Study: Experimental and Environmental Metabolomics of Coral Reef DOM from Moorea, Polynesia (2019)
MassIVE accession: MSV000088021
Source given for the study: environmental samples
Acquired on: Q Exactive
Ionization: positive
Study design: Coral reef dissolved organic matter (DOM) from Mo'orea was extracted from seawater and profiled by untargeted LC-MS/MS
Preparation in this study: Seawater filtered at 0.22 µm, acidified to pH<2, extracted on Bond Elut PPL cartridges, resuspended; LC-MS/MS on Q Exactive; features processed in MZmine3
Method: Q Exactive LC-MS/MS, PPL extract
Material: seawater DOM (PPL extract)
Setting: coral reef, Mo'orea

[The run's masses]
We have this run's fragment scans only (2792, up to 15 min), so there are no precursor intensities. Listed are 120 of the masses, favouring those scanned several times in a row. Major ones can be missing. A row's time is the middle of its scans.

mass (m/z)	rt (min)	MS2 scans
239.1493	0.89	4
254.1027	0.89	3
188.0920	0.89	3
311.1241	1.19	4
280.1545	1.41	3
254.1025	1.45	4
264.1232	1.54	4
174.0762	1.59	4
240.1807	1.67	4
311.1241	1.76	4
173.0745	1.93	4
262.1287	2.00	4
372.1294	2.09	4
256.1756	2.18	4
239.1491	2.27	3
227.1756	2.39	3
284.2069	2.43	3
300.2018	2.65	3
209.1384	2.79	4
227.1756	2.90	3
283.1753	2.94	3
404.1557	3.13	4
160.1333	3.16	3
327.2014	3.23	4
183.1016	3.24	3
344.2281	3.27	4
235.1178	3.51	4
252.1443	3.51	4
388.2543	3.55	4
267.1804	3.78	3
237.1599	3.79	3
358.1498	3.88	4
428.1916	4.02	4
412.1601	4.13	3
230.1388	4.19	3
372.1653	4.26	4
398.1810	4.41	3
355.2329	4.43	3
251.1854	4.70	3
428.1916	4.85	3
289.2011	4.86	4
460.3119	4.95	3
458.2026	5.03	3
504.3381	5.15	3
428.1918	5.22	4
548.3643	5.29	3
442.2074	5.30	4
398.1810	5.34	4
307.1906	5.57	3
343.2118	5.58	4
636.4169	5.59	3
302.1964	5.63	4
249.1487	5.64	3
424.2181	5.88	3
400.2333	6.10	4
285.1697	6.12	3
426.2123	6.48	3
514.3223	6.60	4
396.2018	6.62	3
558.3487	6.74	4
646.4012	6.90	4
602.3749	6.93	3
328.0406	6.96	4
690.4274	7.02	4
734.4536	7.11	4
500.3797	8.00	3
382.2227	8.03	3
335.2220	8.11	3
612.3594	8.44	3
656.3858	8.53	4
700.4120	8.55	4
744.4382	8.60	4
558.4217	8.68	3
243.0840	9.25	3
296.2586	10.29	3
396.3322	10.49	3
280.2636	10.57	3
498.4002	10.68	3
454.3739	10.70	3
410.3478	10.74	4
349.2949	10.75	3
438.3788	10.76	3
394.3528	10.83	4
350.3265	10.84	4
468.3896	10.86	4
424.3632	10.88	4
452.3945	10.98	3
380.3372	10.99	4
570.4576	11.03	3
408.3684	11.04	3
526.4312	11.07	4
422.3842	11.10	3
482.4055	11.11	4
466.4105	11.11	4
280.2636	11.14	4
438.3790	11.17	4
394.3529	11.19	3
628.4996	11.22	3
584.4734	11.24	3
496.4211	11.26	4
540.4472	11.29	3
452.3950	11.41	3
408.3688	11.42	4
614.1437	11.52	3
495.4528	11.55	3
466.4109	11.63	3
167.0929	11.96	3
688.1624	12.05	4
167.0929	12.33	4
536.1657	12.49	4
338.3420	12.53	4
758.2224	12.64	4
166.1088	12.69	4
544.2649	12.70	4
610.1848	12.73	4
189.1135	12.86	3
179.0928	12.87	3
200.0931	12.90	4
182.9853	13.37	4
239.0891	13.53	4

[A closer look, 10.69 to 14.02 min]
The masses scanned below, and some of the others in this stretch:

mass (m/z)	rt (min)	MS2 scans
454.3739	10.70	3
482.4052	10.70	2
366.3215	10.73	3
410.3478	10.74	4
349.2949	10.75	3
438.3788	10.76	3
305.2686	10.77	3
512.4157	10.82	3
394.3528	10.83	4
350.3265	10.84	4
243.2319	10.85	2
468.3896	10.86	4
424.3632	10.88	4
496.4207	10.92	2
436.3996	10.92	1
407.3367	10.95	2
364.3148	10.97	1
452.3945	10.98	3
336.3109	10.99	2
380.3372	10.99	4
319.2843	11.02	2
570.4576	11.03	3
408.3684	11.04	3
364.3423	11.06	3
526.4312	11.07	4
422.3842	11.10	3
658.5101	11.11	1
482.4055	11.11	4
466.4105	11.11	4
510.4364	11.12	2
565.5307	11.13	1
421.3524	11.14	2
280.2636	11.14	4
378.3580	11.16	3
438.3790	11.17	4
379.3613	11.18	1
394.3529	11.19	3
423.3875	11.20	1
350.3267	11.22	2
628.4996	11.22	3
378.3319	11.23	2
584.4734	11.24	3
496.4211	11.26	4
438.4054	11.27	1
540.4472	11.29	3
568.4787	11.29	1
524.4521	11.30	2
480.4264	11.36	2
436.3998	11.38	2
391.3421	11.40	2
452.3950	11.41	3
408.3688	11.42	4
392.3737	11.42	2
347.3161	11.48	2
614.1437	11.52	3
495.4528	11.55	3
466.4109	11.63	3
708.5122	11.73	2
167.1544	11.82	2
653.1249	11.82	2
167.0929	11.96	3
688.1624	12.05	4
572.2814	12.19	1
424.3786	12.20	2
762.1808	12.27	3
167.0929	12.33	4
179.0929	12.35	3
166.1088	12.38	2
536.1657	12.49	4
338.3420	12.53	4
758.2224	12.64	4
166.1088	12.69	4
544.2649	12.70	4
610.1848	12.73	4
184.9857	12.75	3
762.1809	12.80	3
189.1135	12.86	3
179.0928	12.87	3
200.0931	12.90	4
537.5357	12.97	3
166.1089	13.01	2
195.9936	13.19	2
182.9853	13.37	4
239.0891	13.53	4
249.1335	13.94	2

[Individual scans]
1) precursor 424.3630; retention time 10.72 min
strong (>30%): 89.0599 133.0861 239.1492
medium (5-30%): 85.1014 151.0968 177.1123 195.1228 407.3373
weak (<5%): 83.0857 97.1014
Likely Laureth-5, CCCCCCCCCCCCOCCOCCOCCOCCOCCO or a close isomer (C22H46O6, [M+NH4]+). Likely class: Organooxygen compounds.
Annotated peaks:
- 407.3373 C22H47O6+
- 239.1492 C10H23O6+
- 195.1228 C8H19O5+
- 151.0968 C6H15O4+
- 85.1014 C6H13+

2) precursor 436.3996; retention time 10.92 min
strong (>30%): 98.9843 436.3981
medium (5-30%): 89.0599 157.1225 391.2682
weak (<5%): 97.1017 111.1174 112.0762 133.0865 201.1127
Tentative composition C24H54NO5+. The call may need more than this one scan. Some main peaks are unassigned, so the spectrum may be mixed.

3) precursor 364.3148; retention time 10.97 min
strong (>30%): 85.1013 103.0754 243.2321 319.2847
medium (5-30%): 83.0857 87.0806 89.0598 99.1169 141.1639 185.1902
Low-mass fragments fit 141.1639 C10H21+, 103.0754 C5H11O2+, 99.1169 C7H15+, 89.0598 C4H9O2+, 87.0806 C5H11O+, 85.1013 C6H13+, 83.0857 C6H11+. Often a marker: 89.0598 (polyethylene glycol unit); isomers are possible.

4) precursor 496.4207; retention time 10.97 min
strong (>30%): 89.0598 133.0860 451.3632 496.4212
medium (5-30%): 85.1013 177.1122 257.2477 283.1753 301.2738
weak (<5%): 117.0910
[M+NH4]+ of C26H54O7; a weak lead is 3,6,9,12,15,18-Hexaoxadotriacontan-1-ol, CCCCCCCCCCCCCCOCCOCCOCCOCCOCCOCCO or something close to it. Likely class: Organooxygen compounds.
Annotated peaks:
- 496.4212 precursor
- 451.3632 C24H51O7+
- 283.1753 C12H27O7+
- 257.2477 C16H33O2+
- 85.1013 C6H13+

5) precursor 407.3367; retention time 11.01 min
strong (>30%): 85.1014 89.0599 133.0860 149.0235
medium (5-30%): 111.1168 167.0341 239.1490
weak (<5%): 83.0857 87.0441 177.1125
This mass peaks at the same time as that of scan 1, and the two masses fit one molecule, C22H46O6, as [M+NH4]+ there and [M+H]+ here. [M+H]+ of C22H46O6; a weak lead is Laureth-5, CCCCCCCCCCCCOCCOCCOCCOCCOCCO or something close to it. Likely class: Organooxygen compounds.
Chance of each structure for C22H46O6 [M+H]+:
- Laureth-5, CCCCCCCCCCCCOCCOCCOCCOCCOCCO: 28%
- CCCCCCCCC(C)CCOCCOCCOCCOCCOCCO: 4%
- other: 68%
Annotated peaks:
- 239.1490 C10H23O6+
- 111.1168 C8H15+
- 87.0441 C4H7O2+
- 85.1014 C6H13+
- 83.0857 C6H11+

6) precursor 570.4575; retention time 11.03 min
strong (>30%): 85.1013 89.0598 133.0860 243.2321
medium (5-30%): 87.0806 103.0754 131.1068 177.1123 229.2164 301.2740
Ion C29H64NO9+, likely [M+NH4]+ of C29H60O9; structure open.
Chance of each structure for C29H60O9 [M+NH4]+:
- CCCCCCCCCCCCCOCCOCCOCCOCCOCCOCCOCCOCCO: 24%
- CCCCCCCCCCCCOCCOCCOCCOCCOCCOCCOCCOCCOC: 4%
- CC(C)CCCCCCCCCCOCCOCCOCCOCCOCCOCCOCCOCCO: 3%
- other: 69%
Annotated peaks:
- 301.2740 C18H37O3+
- 243.2321 C15H31O2+
- 229.2164 C14H29O2+
- 177.1123 C8H17O4+
- 133.0860 C6H13O3+
- 131.1068 C7H15O2+
- 103.0754 C5H11O2+
- 89.0598 C4H9O2+
- 87.0806 C5H11O+
- 85.1013 C6H13+

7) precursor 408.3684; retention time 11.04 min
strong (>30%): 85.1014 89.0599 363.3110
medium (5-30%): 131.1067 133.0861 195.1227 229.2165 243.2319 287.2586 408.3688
Tentative composition C22H50NO5+.
Chance of each structure for C22H46O5 [M+NH4]+:
- 1-[2-[2-[2-(2-ethoxyethoxy)ethoxy]ethoxy]ethoxy]dodecane, CCCCCCCCCCCCOCCOCCOCCOCCOCC: 9%
- 2-[2-[2-(2-tetradecoxyethoxy)ethoxy]ethoxy]ethanol, CCCCCCCCCCCCCCOCCOCCOCCOCCO: 5%
- other: 86%
Annotated peaks:
- 408.3688 precursor
- 363.3110 C20H43O5+
- 195.1227 C8H19O5+
- 131.1067 C7H15O2+
- 85.1014 C6H13+

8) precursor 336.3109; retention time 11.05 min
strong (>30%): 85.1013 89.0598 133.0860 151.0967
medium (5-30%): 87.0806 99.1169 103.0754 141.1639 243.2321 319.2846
[M+NH4]+ of C18H38O4; a weak lead is Triethylene Glycol Monododecyl Ether, CCCCCCCCCCCCOCCOCCOCCO or something close to it.
Annotated peaks:
- 319.2846 C18H39O4+
- 243.2321 C15H31O2+
- 151.0967 C6H15O4+
- 141.1639 C10H21+
- 103.0754 C5H11O2+
- 99.1169 C7H15+
- 87.0806 C5H11O+
- 85.1013 C6H13+

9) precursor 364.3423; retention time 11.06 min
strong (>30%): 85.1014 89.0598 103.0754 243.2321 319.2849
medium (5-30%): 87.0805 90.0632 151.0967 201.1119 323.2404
Ion C20H46NO4+, likely [M+NH4]+ of C20H42O4; structure open.
Chance of each structure for C20H42O4 [M+NH4]+:
- 2-[2-(2-tetradecoxyethoxy)ethoxy]ethanol, CCCCCCCCCCCCCCOCCOCCOCCO: 11%
- other: 89%
Annotated peaks:
- 319.2849 C18H39O4+
- 151.0967 C6H15O4+
- 103.0754 C5H11O2+
- 87.0805 C5H11O+
- 85.1014 C6H13+

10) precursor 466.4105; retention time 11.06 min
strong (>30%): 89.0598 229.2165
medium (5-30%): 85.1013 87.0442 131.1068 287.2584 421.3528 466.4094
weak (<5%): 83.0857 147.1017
Ion C25H56NO6+, likely [M+NH4]+ of C25H52O6; structure open.
Annotated peaks:
- 466.4094 precursor
- 421.3528 C23H49O6+
- 229.2165 C14H29O2+
- 147.1017 C7H15O3+
- 131.1068 C7H15O2+
- 87.0442 C4H7O2+
- 85.1013 C6H13+
- 83.0857 C6H11+

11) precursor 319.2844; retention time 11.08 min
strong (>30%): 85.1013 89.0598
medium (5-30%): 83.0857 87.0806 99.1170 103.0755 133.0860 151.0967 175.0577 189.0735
Elutes with scan 8, and the two masses fit one molecule, C18H38O4, as [M+NH4]+ there and [M+H]+ here. [M+H]+ of C18H38O4; a weak lead is Triethylene Glycol Monododecyl Ether, CCCCCCCCCCCCOCCOCCOCCO or something close to it. Likely class: Organooxygen compounds.
Annotated peaks:
- 151.0967 C6H15O4+
- 103.0755 C5H11O2+
- 99.1170 C7H15+
- 87.0806 C5H11O+
- 85.1013 C6H13+
- 83.0857 C6H11+

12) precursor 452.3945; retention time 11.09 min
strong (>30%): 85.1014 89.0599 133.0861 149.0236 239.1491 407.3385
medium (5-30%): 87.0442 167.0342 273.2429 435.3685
Ion formula C24H54NO6+; adduct and structure open. Likely class: Organooxygen compounds.
Annotated peaks:
- 435.3685 C24H51O6+
- 407.3385 C22H47O6+
- 239.1491 C10H23O6+
- 87.0442 C4H7O2+
- 85.1014 C6H13+

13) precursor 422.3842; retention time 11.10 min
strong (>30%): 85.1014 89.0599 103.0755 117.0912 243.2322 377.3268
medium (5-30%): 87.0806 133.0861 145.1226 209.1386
Ion C23H52NO5+, likely [M+NH4]+ of C23H48O5; structure open.
Chance of each structure for C23H48O5 [M+NH4]+:
- 2-[2-[2-(2-pentadecoxyethoxy)ethoxy]ethoxy]ethanol, CCCCCCCCCCCCCCCOCCOCCOCCOCCO: 17%
- other: 83%
Annotated peaks:
- 377.3268 C21H45O5+
- 209.1386 C9H21O5+
- 145.1226 C8H17O2+
- 117.0912 C6H13O2+
- 103.0755 C5H11O2+
- 87.0806 C5H11O+
- 85.1014 C6H13+

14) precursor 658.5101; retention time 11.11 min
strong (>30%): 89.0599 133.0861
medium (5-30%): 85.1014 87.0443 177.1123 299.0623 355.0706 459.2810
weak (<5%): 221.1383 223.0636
Ion C33H72NO11+, likely [M+NH4]+ of C33H68O11; structure open. Likely class: Organooxygen compounds.
Chance of each structure for C33H68O11 [M+NH4]+:
- C13-Alcohol-10-ethoxylate, CCCCCCCCCCCCCOCCOCCOCCOCCOCCOCCOCCOCCOCCOCCO: 23%
- CCCCCCCCCCCC(C)OCCOCCOCCOCCOCCOCCOCCOCCOCCOCCO: 20%
- CC(C)CCCCCCCCCCOCCOCCOCCOCCOCCOCCOCCOCCOCCOCCO: 5%
- other: 52%
Annotated peaks:
- 459.2810 C20H43O11+
- 221.1383 C10H21O5+
- 177.1123 C8H17O4+
- 133.0861 C6H13O3+
- 89.0599 C4H9O2+
- 87.0443 C4H7O2+
- 85.1014 C6H13+

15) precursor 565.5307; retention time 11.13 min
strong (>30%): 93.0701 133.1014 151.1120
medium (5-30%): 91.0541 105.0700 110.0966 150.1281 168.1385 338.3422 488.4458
Ranked ion formulas (unconfirmed): C35H69N2O3+ 0.74. The first would be C35H68N2O3 as [M+H]+. Under C35H69N2O3+: fragments: 488.4458 C32H58NO2+, 338.3422 C22H44NO+, 168.1385 C10H18NO+, 151.1120 C10H15O+, 150.1281 C10H16N+, 133.1014 C10H13+, 110.0966 C7H12N+, 105.0700 C8H9+, 93.0701 C7H9+, 91.0541 C7H7+.

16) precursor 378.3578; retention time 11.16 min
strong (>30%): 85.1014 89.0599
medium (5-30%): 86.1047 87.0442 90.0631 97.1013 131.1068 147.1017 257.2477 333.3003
[M+NH4]+ of C21H44O4; a weak lead is 2-[2-(2-pentadecoxyethoxy)ethoxy]ethanol, CCCCCCCCCCCCCCCOCCOCCOCCO or something close to it.
Chance of each structure for C21H44O4 [M+NH4]+:
- 2-[2-(2-pentadecoxyethoxy)ethoxy]ethanol, CCCCCCCCCCCCCCCOCCOCCOCCO: 28%
- other: 72%
Annotated peaks:
- 333.3003 C19H41O4+
- 147.1017 C7H15O3+
- 131.1068 C7H15O2+
- 97.1013 C7H13+
- 87.0442 C4H7O2+
- 85.1014 C6H13+

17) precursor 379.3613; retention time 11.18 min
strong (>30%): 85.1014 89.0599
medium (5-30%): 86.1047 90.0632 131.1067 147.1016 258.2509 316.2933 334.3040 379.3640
[M+NH4]+ of C21H44O4; a weak lead is 2-[2-(2-pentadecoxyethoxy)ethoxy]ethanol, CCCCCCCCCCCCCCCOCCOCCOCCO or something close to it. The selected precursor is its M+1 isotope peak.

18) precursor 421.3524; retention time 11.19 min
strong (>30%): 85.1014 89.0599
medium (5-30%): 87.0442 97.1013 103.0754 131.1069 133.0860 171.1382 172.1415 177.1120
Level 3: related to the [M+H]+ ion of Laureth-5, CCCCCCCCCCCCOCCOCCOCCOCCOCCO, with +CH2 (+14.0157 Da). (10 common, 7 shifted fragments) Formula C23H48O6, [M+H]+. Treat the relationship as a lead only.
Annotated peaks:
- 131.1069 C7H15O2+
- 103.0754 C5H11O2+
- 97.1013 C7H13+
- 87.0442 C4H7O2+
- 85.1014 C6H13+

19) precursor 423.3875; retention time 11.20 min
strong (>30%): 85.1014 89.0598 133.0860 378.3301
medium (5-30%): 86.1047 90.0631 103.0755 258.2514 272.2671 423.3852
Ion C23H52NO5+, likely [M+NH4]+ of C23H48O5; structure open. The selected precursor is its M+1 isotope peak.

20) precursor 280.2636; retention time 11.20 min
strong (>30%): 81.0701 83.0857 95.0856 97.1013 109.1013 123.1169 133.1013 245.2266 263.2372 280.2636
Ion formula C18H34NO+; adduct and structure open. Likely class: Fatty Acyls.
Annotated peaks:
- 280.2636 precursor
- 263.2372 C18H31O+
- 245.2266 C18H29+
- 133.1013 C10H13+
- 123.1169 C9H15+
- 109.1013 C8H13+
- 97.1013 C7H13+
- 95.0856 C7H11+
- 83.0857 C6H11+
- 81.0701 C6H9+

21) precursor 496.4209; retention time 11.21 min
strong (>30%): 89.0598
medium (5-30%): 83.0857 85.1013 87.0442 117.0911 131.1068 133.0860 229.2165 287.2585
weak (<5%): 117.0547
Ion C26H58NO7+, likely [M+NH4]+ of C26H54O7; structure open. Likely class: Organooxygen compounds.
Annotated peaks:
- 229.2165 C14H29O2+
- 131.1068 C7H15O2+
- 117.0911 C6H13O2+
- 117.0547 C5H9O3+
- 87.0442 C4H7O2+
- 85.1013 C6H13+
- 83.0857 C6H11+

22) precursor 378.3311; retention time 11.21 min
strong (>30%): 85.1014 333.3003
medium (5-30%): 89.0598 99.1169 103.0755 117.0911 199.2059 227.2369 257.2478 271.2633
Low-mass fragments fit 117.0911 C6H13O2+, 103.0755 C5H11O2+, 99.1169 C7H15+, 89.0598 C4H9O2+, 85.1014 C6H13+. Often a marker: 89.0598 (polyethylene glycol unit); isomers are possible.

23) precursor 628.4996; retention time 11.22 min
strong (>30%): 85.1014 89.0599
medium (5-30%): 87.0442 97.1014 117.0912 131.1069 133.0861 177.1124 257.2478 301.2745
[M+NH4]+ of C32H66O10; a weak lead is CCCCCCCCCCCCCCOCCOCCOCCOCCOCCOCCOCCOCCOCCO or something close to it. Likely class: Organooxygen compounds.
Annotated peaks:
- 301.2745 C18H37O3+
- 257.2478 C16H33O2+
- 177.1124 C8H17O4+
- 133.0861 C6H13O3+
- 131.1069 C7H15O2+
- 117.0912 C6H13O2+
- 97.1014 C7H13+
- 89.0599 C4H9O2+
- 87.0442 C4H7O2+
- 85.1014 C6H13+

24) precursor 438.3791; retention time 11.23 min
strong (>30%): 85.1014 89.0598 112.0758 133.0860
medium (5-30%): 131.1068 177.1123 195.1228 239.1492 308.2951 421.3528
Elutes with scan 18, and together they fit one molecule, C23H48O6, as [M+H]+ there and [M+NH4]+ here. That would make the ion C23H52NO6+.
Annotated peaks:
- 421.3528 C23H49O6+
- 308.2951 C20H38NO+
- 239.1492 C10H23O6+
- 195.1228 C8H19O5+
- 131.1068 C7H15O2+
- 85.1014 C6H13+

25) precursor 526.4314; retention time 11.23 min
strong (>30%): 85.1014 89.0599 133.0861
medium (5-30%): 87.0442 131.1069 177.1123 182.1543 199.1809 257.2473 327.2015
Ion C27H60NO8+, likely [M+NH4]+ of C27H56O8; structure open.
Annotated peaks:
- 327.2015 C14H31O8+
- 257.2473 C16H33O2+
- 182.1543 C11H20NO+
- 131.1069 C7H15O2+
- 87.0442 C4H7O2+
- 85.1014 C6H13+

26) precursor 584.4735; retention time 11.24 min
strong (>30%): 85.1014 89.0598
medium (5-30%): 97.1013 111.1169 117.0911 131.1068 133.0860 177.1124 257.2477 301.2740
[M+NH4]+ of C30H62O9; a weak lead is CCCCCCCCOCCOCCOCCOCCOCCOCCOCCOCCOCCCCCC or something close to it. Likely class: Organooxygen compounds.
Annotated peaks:
- 301.2740 C18H37O3+
- 257.2477 C16H33O2+
- 177.1124 C8H17O4+
- 133.0860 C6H13O3+
- 131.1068 C7H15O2+
- 117.0911 C6H13O2+
- 111.1169 C8H15+
- 97.1013 C7H13+
- 89.0598 C4H9O2+
- 85.1014 C6H13+

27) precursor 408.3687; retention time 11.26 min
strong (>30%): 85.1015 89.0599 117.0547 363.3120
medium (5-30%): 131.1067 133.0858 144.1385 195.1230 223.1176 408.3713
Ion formula C22H50NO5+; adduct and structure open. Likely class: Organooxygen compounds.
Annotated peaks:
- 408.3713 precursor
- 363.3120 C20H43O5+
- 195.1230 C8H19O5+
- 131.1067 C7H15O2+
- 117.0547 C5H9O3+
- 85.1015 C6H13+

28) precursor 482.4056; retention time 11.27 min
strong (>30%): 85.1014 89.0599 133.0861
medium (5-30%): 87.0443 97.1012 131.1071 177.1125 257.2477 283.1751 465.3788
Ion C25H56NO7+, likely [M+NH4]+ of C25H52O7; structure open.
Annotated peaks:
- 465.3788 C25H53O7+
- 283.1751 C12H27O7+
- 257.2477 C16H33O2+
- 131.1071 C7H15O2+
- 97.1012 C7H13+
- 87.0443 C4H7O2+
- 85.1014 C6H13+

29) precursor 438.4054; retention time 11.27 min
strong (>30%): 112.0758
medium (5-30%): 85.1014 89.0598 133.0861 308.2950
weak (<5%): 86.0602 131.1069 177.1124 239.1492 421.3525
Ranked ion formulas (unconfirmed): C26H52N3O2+ 0.17. Low-mass fragments fit 133.0861 C6H13O3+, 112.0758 C6H10NO+, 89.0598 C4H9O2+, 85.1014 C6H13+. Often a marker: 89.0598 (polyethylene glycol unit); isomers are possible.

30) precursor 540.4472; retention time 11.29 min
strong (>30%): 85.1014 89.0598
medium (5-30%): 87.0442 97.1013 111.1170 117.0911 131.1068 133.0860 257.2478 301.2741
[M+NH4]+ of C28H58O8; a weak lead is CCCCCCCCCCCCCCOCCOCCOCCOCCOCCOCCOCCO or something close to it. Likely class: Organooxygen compounds.
Chance of each structure for C28H58O8 [M+NH4]+:
- CCCCCCCCCCCCCCOCCOCCOCCOCCOCCOCCOCCO: 16%
- CCCCCCCCCCCCOCC(C)OCC(C)OCCOCCOCCOCCOCCO: 6%
- other: 78%
Annotated peaks:
- 257.2478 C16H33O2+
- 131.1068 C7H15O2+
- 117.0911 C6H13O2+
- 111.1170 C8H15+
- 97.1013 C7H13+
- 87.0442 C4H7O2+
- 85.1014 C6H13+

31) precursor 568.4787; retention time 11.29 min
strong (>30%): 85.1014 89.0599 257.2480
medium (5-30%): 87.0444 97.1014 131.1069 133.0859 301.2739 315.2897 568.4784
[M+NH4]+ of C30H62O8; a weak lead is CCCCCCCCCCCCOCC(C)OCC(C)OCC(C)OCC(C)OCCOCCOCCO or something close to it.
Annotated peaks:
- 568.4784 precursor
- 301.2739 C18H37O3+
- 257.2480 C16H33O2+
- 131.1069 C7H15O2+
- 97.1014 C7H13+
- 87.0444 C4H7O2+
- 85.1014 C6H13+

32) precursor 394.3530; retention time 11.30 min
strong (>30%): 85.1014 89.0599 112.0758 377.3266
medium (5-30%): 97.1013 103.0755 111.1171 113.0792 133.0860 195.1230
Ion formula C21H48NO5+; adduct and structure open.
Annotated peaks:
- 377.3266 C21H45O5+
- 195.1230 C8H19O5+
- 111.1171 C8H15+
- 103.0755 C5H11O2+
- 97.1013 C7H13+
- 85.1014 C6H13+

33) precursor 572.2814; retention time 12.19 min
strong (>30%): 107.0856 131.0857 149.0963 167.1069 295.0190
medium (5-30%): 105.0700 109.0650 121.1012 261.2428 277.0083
Ranked ion formulas (unconfirmed): C22H48NNaO12P+ 0.10; C28H47NO7PS+ 0.09. Low-mass fragments fit 149.0963 C10H13O+, 131.0857 C10H11+, 121.1012 C9H13+, 109.0650 C7H9O+, 107.0856 C8H11+, 105.0700 C8H9+.

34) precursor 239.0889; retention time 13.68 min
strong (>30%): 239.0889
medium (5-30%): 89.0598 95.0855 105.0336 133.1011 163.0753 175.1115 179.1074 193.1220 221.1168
Tentative composition C10H16NaO5+. Another ion of the same compound would help confirm this.
Annotated peaks:
- 239.0889 precursor
- 163.0753 C10H11O2+
- 105.0336 C7H5O+
- 95.0855 C7H11+
- 89.0598 C4H9O2+

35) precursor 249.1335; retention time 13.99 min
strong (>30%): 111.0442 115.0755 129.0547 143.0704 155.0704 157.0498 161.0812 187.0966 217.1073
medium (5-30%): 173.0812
Ion C11H21O6+, likely [M+H]+ of C11H20O6; structure open.
Chance of each structure for C11H20O6 [M+H]+:
- 6-O-[2-(2-hydroxyethoxy)ethyl] 1-O-methyl hexanedioate, COC(=O)CCCCC(=O)OCCOCCO (in silico): 13%
- O=C(O)CCCCCC(=O)OCCOCCO (in silico): 4%
- other: 83%
Annotated peaks:
- 217.1073 C10H17O5+
- 187.0966 C9H15O4+
- 173.0812 C8H13O4+
- 161.0812 C7H13O4+
- 155.0704 C8H11O3+
- 143.0704 C7H11O3+
- 129.0547 C6H9O3+
- 115.0755 C6H11O2+
- 111.0442 C6H7O2+

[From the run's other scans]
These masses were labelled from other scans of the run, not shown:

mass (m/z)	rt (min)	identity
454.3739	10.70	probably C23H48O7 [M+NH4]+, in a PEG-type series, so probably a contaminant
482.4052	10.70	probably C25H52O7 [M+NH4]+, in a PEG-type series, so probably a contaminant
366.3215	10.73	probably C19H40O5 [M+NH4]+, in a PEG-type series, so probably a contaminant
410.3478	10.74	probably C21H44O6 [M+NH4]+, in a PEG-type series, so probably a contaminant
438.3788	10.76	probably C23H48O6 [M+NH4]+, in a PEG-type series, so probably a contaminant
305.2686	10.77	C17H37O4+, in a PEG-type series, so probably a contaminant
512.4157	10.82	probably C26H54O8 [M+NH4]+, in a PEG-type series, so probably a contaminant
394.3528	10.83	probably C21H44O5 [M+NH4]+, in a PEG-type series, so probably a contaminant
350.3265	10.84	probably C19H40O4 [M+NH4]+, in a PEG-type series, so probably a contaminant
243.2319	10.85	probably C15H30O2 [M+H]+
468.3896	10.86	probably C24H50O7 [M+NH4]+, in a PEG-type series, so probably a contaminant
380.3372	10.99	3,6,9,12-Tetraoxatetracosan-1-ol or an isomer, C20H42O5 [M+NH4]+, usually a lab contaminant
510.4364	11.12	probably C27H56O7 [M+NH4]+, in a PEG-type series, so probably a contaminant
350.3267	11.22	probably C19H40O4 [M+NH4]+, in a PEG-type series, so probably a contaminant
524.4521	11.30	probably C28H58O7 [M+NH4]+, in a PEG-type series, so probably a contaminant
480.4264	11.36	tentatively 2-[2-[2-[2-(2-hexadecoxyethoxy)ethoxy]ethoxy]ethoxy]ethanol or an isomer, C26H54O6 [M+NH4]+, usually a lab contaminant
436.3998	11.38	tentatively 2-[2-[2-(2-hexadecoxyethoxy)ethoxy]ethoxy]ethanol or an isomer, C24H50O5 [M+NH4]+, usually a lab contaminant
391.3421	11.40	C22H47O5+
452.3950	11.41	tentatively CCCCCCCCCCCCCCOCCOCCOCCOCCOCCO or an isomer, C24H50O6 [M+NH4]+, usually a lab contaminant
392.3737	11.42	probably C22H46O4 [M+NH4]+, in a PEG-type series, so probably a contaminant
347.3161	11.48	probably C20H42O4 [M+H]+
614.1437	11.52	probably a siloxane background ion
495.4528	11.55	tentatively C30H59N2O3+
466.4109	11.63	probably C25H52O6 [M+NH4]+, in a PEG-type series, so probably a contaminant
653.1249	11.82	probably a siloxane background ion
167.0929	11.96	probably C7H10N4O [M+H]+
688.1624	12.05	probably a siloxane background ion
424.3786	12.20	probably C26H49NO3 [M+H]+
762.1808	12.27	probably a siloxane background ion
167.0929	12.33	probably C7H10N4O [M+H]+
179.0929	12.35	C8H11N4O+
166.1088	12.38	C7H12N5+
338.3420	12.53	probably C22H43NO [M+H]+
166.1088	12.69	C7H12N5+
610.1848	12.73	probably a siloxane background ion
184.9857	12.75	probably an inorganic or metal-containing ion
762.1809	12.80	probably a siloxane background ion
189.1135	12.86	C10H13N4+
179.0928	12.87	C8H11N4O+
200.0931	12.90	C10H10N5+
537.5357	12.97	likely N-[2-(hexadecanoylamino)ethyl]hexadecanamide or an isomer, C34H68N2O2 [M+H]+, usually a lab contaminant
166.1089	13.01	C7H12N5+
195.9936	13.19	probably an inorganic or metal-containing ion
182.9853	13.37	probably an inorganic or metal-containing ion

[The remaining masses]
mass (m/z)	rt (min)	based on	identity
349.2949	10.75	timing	probably [M+H]+ of the molecule that gives 366.3215 (C19H40O5), in a PEG-type series, so probably a contaminant
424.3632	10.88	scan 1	likely Laureth-5 or an isomer, C22H46O6 [M+NH4]+, usually a lab contaminant
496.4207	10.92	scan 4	tentatively 3,6,9,12,15,18-Hexaoxadotriacontan-1-ol or an isomer, C26H54O7 [M+NH4]+, usually a lab contaminant
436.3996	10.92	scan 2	tentatively C24H54NO5+ (the spectrum may be mixed), in a PEG-type series, so probably a contaminant
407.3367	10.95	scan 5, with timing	probably [M+H]+ of the molecule that gives 424.3632 (likely Laureth-5 or an isomer), usually a lab contaminant
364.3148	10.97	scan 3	unassigned
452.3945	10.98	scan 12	C24H54NO6+, in a PEG-type series, so probably a contaminant
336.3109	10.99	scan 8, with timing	probably [M+NH4]+ of the molecule that gives 319.2843 (tentatively Triethylene Glycol Monododecyl Ether or an isomer), usually a lab contaminant
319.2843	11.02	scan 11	tentatively Triethylene Glycol Monododecyl Ether or an isomer, C18H38O4 [M+H]+, usually a lab contaminant
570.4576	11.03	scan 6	probably C29H60O9 [M+NH4]+, in a PEG-type series, so probably a contaminant
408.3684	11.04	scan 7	tentatively C22H50NO5+, in a PEG-type series, so probably a contaminant
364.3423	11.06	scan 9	probably C20H42O4 [M+NH4]+, in a PEG-type series, so probably a contaminant
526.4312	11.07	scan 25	probably C27H56O8 [M+NH4]+, in a PEG-type series, so probably a contaminant
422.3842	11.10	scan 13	probably C23H48O5 [M+NH4]+, in a PEG-type series, so probably a contaminant
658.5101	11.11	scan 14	probably C33H68O11 [M+NH4]+
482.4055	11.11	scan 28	probably C25H52O7 [M+NH4]+, in a PEG-type series, so probably a contaminant
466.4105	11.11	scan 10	probably C25H52O6 [M+NH4]+, in a PEG-type series, so probably a contaminant
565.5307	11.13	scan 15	unassigned
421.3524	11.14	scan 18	probably C23H48O6 [M+H]+
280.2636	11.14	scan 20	C18H34NO+
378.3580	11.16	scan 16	tentatively 2-[2-(2-pentadecoxyethoxy)ethoxy]ethanol or an isomer, C21H44O4 [M+NH4]+, usually a lab contaminant
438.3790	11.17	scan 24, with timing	probably [M+NH4]+ of the molecule that gives 421.3524 (C23H48O6)
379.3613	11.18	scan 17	perhaps an isotope peak of C21H48NO4+
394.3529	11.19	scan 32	C21H48NO5+, in a PEG-type series, so probably a contaminant
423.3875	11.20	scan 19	perhaps an isotope peak of C23H52NO5+
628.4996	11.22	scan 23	tentatively CCCCCCCCCCCCCCOCCOCCOCCOCCOCCOCCOCCOCCOCCO or an isomer, C32H66O10 [M+NH4]+, usually a lab contaminant
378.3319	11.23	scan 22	unassigned
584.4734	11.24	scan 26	tentatively CCCCCCCCOCCOCCOCCOCCOCCOCCOCCOCCOCCCCCC or an isomer, C30H62O9 [M+NH4]+, usually a lab contaminant
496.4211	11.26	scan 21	probably C26H54O7 [M+NH4]+, in a PEG-type series, so probably a contaminant
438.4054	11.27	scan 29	unassigned
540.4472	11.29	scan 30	tentatively CCCCCCCCCCCCCCOCCOCCOCCOCCOCCOCCOCCO or an isomer, C28H58O8 [M+NH4]+, usually a lab contaminant
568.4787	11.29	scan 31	tentatively CCCCCCCCCCCCOCC(C)OCC(C)OCC(C)OCC(C)OCCOCCOCCO or an isomer, C30H62O8 [M+NH4]+, usually a lab contaminant
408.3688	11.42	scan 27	C22H50NO5+, in a PEG-type series, so probably a contaminant
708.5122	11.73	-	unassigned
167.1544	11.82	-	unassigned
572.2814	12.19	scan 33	unassigned
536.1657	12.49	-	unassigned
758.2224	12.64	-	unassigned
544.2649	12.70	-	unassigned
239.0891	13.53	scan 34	tentatively C10H16NaO5+
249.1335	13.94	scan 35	probably C11H20O6 [M+H]+

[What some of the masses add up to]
- At 10.73 min, 2 masses probably come from one molecule, C19H40O5, in a PEG-type series, so probably a contaminant: 366.3215 [M+NH4]+ and 349.2949 [M+H]+.
- At 10.88 min, 2 masses probably come from one molecule, likely Laureth-5 or an isomer (C22H46O6), usually a lab contaminant: 424.3632 [M+NH4]+ and 407.3367 [M+H]+.
- At 11.02 min, 2 masses probably come from one molecule, tentatively Triethylene Glycol Monododecyl Ether or an isomer (C18H38O4), usually a lab contaminant: 319.2843 [M+H]+ and 336.3109 [M+NH4]+.
- At 11.14 min, 2 masses probably come from one molecule, C23H48O6: 421.3524 [M+H]+ and 438.3790 [M+NH4]+.